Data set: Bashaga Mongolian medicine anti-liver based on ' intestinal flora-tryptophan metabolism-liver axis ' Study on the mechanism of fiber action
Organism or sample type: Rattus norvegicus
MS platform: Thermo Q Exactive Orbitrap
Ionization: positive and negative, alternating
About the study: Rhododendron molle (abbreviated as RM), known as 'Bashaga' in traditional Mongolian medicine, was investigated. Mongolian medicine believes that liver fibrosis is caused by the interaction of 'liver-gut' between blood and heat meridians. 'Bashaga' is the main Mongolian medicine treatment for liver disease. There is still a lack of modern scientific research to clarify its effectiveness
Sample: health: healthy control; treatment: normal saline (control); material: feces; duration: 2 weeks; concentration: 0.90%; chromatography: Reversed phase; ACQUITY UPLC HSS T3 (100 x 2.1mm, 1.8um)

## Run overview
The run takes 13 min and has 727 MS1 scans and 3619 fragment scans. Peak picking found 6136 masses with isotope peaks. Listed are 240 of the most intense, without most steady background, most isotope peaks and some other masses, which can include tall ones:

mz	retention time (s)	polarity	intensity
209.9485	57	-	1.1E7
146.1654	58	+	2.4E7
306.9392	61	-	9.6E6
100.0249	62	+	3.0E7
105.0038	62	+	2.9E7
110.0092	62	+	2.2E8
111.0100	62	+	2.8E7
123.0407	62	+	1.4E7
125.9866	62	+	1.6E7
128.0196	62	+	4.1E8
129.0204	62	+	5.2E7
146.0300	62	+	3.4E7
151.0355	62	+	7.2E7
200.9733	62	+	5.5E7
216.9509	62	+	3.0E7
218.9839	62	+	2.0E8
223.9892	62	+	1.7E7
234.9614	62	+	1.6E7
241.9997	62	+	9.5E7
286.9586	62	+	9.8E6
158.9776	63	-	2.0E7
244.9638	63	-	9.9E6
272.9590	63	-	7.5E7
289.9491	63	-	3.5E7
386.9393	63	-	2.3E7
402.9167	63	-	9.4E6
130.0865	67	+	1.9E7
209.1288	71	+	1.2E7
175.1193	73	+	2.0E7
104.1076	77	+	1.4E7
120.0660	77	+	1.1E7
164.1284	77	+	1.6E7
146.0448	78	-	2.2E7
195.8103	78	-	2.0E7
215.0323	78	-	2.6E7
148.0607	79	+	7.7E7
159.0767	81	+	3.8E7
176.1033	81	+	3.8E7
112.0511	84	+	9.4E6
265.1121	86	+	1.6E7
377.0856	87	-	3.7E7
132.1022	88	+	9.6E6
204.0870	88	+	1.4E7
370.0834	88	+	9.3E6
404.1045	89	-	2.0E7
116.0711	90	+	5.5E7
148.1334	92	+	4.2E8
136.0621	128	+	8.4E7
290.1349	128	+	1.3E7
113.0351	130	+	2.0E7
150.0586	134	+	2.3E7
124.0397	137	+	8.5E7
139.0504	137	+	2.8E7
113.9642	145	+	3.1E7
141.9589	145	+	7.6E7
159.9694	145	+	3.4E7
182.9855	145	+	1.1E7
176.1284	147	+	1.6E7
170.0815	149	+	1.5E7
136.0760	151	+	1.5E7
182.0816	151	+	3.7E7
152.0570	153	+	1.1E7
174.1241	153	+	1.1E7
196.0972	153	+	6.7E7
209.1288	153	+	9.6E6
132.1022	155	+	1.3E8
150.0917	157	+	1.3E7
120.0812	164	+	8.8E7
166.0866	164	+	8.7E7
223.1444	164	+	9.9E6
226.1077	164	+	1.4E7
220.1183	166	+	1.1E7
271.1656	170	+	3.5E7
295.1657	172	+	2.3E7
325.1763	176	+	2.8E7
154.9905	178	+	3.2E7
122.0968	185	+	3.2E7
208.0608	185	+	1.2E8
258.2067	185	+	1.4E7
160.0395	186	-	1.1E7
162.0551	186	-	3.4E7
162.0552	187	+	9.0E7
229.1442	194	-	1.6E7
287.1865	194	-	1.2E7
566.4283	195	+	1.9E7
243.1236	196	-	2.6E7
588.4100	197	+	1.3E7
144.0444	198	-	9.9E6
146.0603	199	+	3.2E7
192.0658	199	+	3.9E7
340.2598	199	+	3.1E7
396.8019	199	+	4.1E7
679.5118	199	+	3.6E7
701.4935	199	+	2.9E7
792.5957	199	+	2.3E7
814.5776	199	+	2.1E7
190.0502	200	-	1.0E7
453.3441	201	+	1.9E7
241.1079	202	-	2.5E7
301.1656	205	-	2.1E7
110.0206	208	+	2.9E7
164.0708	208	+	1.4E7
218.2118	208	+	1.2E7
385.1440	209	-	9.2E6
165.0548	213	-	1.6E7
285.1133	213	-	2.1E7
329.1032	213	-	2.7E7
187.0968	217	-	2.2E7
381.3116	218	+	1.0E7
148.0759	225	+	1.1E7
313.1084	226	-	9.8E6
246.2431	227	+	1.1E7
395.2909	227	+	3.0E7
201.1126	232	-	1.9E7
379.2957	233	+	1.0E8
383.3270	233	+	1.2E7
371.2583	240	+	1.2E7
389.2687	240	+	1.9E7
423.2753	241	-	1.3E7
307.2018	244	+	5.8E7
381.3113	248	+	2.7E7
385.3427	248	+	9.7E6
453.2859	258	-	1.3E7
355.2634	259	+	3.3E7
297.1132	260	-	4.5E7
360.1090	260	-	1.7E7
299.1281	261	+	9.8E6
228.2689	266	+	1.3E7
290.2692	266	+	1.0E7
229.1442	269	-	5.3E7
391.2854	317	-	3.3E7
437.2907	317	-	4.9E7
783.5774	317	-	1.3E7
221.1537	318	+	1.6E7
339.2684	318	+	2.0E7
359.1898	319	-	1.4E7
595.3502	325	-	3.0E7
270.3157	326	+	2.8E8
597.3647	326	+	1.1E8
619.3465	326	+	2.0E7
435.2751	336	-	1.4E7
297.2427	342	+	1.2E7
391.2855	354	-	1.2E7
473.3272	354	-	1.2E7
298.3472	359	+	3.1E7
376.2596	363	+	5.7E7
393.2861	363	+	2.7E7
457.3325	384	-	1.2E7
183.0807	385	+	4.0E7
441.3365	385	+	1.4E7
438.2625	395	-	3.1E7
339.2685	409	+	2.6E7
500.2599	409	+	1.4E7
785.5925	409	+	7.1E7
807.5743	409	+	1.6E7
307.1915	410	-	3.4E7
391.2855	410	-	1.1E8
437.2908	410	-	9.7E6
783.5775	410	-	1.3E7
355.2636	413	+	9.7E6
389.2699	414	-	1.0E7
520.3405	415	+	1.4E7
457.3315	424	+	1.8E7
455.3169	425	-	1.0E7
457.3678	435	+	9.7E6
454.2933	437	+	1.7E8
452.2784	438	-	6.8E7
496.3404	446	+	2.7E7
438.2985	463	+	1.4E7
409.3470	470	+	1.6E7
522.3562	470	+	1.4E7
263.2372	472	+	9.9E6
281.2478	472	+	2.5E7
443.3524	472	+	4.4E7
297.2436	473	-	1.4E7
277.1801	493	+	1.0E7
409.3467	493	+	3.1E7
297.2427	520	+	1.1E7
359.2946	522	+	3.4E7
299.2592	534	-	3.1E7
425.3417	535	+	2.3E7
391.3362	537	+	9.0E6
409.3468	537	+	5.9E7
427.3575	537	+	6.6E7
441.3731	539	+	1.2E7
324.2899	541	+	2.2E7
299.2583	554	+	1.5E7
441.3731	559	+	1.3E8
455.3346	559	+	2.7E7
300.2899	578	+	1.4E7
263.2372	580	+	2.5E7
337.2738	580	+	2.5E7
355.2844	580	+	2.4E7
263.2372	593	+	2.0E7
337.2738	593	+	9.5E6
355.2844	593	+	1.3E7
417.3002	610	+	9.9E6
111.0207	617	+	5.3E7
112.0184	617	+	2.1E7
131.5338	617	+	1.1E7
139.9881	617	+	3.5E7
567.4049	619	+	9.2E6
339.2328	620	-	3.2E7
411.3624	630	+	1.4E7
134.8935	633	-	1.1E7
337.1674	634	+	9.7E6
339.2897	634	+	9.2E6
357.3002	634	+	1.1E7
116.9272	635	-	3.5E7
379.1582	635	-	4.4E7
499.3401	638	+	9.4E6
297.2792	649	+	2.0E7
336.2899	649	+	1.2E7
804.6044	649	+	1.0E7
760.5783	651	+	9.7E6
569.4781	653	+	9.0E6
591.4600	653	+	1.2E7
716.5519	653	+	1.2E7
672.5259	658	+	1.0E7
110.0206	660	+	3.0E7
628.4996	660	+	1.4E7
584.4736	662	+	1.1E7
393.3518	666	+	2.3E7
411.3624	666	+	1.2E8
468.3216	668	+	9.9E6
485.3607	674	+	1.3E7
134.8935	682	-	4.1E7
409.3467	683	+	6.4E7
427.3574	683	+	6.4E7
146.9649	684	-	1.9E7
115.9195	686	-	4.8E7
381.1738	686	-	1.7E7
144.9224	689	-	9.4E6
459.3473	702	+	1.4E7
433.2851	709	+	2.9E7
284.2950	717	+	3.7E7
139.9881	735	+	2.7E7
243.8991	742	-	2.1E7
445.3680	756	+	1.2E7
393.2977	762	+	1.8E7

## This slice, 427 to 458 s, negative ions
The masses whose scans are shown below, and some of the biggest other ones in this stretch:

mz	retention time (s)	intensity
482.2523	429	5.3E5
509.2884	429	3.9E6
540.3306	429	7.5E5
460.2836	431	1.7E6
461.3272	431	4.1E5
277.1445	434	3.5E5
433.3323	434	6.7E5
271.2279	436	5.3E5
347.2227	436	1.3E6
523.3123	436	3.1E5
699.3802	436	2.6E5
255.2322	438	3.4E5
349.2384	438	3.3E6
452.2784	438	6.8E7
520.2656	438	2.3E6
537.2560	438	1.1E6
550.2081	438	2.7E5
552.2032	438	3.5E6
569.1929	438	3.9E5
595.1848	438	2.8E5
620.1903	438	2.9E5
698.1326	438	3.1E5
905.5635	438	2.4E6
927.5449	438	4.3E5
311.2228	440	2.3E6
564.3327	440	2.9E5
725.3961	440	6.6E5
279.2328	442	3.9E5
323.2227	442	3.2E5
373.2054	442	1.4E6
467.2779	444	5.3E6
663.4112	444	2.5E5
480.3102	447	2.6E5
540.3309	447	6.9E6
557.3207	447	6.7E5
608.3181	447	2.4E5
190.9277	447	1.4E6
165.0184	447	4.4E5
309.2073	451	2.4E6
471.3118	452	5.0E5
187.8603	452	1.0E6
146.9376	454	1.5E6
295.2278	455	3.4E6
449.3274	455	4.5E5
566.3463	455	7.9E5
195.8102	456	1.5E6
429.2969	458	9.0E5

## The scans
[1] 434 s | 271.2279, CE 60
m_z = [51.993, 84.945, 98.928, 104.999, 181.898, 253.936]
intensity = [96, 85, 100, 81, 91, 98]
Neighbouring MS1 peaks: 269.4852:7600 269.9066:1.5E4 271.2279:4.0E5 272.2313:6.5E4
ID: Tentative composition C16H31O3-. Much of the strong signal is not assigned to this ion.

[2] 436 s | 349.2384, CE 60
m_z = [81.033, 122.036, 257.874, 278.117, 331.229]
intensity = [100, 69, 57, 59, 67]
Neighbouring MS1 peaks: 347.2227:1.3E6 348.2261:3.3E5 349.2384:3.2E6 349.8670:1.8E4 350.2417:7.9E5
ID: Ion formula C21H33O4-; adduct and structure open. Much of the strong signal is not assigned to this ion.

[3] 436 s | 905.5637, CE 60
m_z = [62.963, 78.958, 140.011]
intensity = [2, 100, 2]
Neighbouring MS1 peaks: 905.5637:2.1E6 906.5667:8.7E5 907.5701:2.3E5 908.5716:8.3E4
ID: Tentative composition C42H87N2O14P2-. This ion alone may not settle the call.

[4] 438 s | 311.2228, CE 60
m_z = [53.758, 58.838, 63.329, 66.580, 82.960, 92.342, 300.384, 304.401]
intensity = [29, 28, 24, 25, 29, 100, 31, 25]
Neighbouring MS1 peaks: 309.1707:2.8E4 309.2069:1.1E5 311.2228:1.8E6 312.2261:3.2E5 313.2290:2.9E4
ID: Ion formula C18H31O4-; adduct and structure open. This scan alone may not settle the call. Much of the strong signal is not assigned to this ion.

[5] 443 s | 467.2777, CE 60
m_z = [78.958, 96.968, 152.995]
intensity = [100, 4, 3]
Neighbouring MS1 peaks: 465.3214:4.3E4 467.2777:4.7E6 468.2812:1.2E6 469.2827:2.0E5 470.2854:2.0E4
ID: Tentative composition C22H44O8P-. This scan alone may not settle the call.

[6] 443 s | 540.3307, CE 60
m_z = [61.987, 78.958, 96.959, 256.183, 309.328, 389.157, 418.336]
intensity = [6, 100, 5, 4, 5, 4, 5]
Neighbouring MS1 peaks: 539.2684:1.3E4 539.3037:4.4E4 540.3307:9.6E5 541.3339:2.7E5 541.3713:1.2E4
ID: Ion formula C25H51NO9P-; adduct and structure open. This scan alone may not settle the call.

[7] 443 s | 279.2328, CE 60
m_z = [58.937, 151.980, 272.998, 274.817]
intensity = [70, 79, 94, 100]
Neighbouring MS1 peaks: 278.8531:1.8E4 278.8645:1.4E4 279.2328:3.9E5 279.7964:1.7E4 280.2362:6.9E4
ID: Tentative composition C18H31O2-. Much of the strong signal is not assigned to this ion.

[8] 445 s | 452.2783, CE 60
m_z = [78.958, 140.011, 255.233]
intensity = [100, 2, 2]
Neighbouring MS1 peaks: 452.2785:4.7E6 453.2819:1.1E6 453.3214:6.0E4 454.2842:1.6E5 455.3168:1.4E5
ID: Ion formula C21H43NO7P-; adduct and structure open. This scan alone may not settle the call.

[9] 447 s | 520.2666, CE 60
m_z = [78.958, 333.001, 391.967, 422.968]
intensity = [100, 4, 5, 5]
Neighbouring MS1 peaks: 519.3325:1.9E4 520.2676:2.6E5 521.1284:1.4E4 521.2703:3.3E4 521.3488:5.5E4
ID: Comes out with scan 8, and the two masses fit one molecule, C21H44NO7P, as [M-H]- there and [M-H+HCOONa]- here. That would make the ion C22H44NNaO9P-.

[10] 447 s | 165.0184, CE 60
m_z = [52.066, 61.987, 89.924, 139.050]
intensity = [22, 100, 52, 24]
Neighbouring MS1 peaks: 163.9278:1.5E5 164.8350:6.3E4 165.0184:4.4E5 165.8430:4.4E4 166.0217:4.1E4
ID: Likely inorganic or metal-containing ion. Confidence 0.65.

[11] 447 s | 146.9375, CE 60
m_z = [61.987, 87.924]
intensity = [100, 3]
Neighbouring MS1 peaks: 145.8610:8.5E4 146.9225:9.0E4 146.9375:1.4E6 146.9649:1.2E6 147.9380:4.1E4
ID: Likely inorganic or metal-containing ion. Confidence 0.80.

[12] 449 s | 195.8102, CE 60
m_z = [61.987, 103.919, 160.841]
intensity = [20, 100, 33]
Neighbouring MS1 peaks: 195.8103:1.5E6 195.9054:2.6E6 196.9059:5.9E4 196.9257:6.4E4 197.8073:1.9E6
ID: Likely inorganic or metal-containing ion. This scan alone may not settle the call. Confidence 0.78. The spectrum may be mixed.

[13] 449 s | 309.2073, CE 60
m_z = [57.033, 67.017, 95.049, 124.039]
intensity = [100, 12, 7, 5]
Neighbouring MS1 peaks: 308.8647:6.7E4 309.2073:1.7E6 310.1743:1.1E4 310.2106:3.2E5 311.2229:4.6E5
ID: Tentative composition C18H29O4-. This scan alone may not settle the call.

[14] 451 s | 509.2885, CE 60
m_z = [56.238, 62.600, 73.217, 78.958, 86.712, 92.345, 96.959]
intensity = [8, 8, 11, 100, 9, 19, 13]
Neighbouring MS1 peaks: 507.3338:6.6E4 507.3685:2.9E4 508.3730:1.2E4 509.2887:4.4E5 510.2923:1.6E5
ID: Tentative composition C24H46O9P-. This scan alone may not settle the call.

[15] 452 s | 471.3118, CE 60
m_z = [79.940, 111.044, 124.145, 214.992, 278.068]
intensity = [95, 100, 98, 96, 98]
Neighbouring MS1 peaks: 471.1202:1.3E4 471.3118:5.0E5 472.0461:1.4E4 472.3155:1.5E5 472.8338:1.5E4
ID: Tentative composition C29H43O5-. This scan alone may not settle the call. Much of the strong signal is not assigned to this ion.

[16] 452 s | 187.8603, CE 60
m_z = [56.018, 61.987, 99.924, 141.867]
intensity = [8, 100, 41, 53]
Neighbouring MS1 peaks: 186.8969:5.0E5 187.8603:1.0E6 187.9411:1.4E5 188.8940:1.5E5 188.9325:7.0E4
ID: Likely inorganic or metal-containing ion. This scan alone may not settle the call. Confidence 0.69.

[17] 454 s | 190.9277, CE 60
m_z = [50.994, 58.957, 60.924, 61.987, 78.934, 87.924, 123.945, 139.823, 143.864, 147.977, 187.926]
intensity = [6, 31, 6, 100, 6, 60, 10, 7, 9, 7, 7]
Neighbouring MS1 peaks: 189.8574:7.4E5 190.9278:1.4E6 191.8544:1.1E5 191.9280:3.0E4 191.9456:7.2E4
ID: Likely inorganic or metal-containing ion. Confidence 0.80.

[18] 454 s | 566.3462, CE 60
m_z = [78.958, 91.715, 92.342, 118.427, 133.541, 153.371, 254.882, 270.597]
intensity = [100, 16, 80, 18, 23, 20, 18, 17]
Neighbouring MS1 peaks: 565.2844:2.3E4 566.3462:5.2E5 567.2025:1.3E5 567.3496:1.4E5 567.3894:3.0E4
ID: Tentative composition C27H53NO9P-. This scan alone may not settle the call. Much of the strong signal is not assigned to this ion.

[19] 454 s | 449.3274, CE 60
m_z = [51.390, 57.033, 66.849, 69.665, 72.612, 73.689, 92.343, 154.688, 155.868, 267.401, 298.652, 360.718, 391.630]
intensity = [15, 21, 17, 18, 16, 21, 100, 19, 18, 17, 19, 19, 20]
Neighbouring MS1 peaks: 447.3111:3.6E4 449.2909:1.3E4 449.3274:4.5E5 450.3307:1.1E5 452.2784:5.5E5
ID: Tentative composition C27H45O5-. This scan alone may not settle the call. Much of the strong signal is not assigned to this ion.

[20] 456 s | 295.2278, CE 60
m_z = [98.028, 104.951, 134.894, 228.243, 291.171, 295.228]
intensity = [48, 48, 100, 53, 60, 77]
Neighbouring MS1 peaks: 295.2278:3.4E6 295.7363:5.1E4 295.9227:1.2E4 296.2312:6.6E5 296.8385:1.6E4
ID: Tentative composition C18H31O3-. Much of the strong signal is not assigned to this ion.

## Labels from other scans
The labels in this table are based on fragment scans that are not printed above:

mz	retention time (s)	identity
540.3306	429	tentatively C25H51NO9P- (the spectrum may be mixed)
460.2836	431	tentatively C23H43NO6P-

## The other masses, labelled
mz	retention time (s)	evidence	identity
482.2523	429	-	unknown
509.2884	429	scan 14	tentatively C24H46O9P-
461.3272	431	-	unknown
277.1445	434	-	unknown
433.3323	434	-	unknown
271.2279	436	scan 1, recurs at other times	tentatively C16H31O3- (the spectrum may be mixed) (perhaps background, or a peak's tail)
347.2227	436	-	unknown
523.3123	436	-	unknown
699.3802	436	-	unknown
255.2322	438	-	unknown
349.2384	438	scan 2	probably C21H33O4- (the spectrum may be mixed)
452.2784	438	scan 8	probably C21H43NO7P-, which with 520.2656, 905.5635 and 927.5449 fits [M-H]- of C21H44NO7P
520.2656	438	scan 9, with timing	probably [M-H+HCOONa]- of the molecule that gives 452.2784 (C21H44NO7P)
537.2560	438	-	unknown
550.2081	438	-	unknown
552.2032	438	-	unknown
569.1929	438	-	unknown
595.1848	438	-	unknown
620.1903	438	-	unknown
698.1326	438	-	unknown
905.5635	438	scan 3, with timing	probably [2M-H]- of the molecule that gives 452.2784 (C21H44NO7P)
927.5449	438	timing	probably [2M+Na-2H]- of the molecule that gives 452.2784 (C21H44NO7P)
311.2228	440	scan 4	probably C18H31O4- (the spectrum may be mixed)
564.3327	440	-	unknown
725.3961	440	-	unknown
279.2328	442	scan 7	tentatively C18H31O2- (the spectrum may be mixed)
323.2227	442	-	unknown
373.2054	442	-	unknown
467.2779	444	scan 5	tentatively C22H44O8P-
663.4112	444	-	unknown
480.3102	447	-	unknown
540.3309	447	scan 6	probably C25H51NO9P-, which with 557.3207 and 608.3181 fits [M+HCOO]- of C24H50NO7P
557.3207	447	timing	probably [M+NO3]- of the molecule that gives 540.3309 (C24H50NO7P)
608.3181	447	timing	probably [M+HCOO+HCOONa]- of the molecule that gives 540.3309 (C24H50NO7P)
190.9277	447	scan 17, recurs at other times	probably an inorganic or metal-containing ion (perhaps background, or a peak's tail)
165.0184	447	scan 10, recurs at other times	probably an inorganic or metal-containing ion (perhaps background, or a peak's tail)
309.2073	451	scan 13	tentatively C18H29O4-
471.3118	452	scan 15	tentatively C29H43O5- (the spectrum may be mixed)
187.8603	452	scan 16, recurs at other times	probably an inorganic or metal-containing ion (perhaps background, or a peak's tail)
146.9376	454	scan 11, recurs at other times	probably an inorganic or metal-containing ion (perhaps background, or a peak's tail)
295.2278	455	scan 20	tentatively C18H31O3- (the spectrum may be mixed)
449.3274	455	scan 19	tentatively C27H45O5- (the spectrum may be mixed)
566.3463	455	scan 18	tentatively C27H53NO9P- (the spectrum may be mixed)
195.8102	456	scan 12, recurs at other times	probably an inorganic or metal-containing ion (perhaps background, or a peak's tail)
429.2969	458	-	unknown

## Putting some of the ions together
- At 438 s, 4 masses probably come from one molecule, C21H44NO7P: 452.2784 [M-H]-, 520.2656 [M-H+HCOONa]-, 905.5635 [2M-H]- and 927.5449 [2M+Na-2H]-.
- At 447 s, 3 masses probably come from one molecule, C24H50NO7P: 540.3309 [M+HCOO]-, 557.3207 [M+NO3]- and 608.3181 [M+HCOO+HCOONa]-.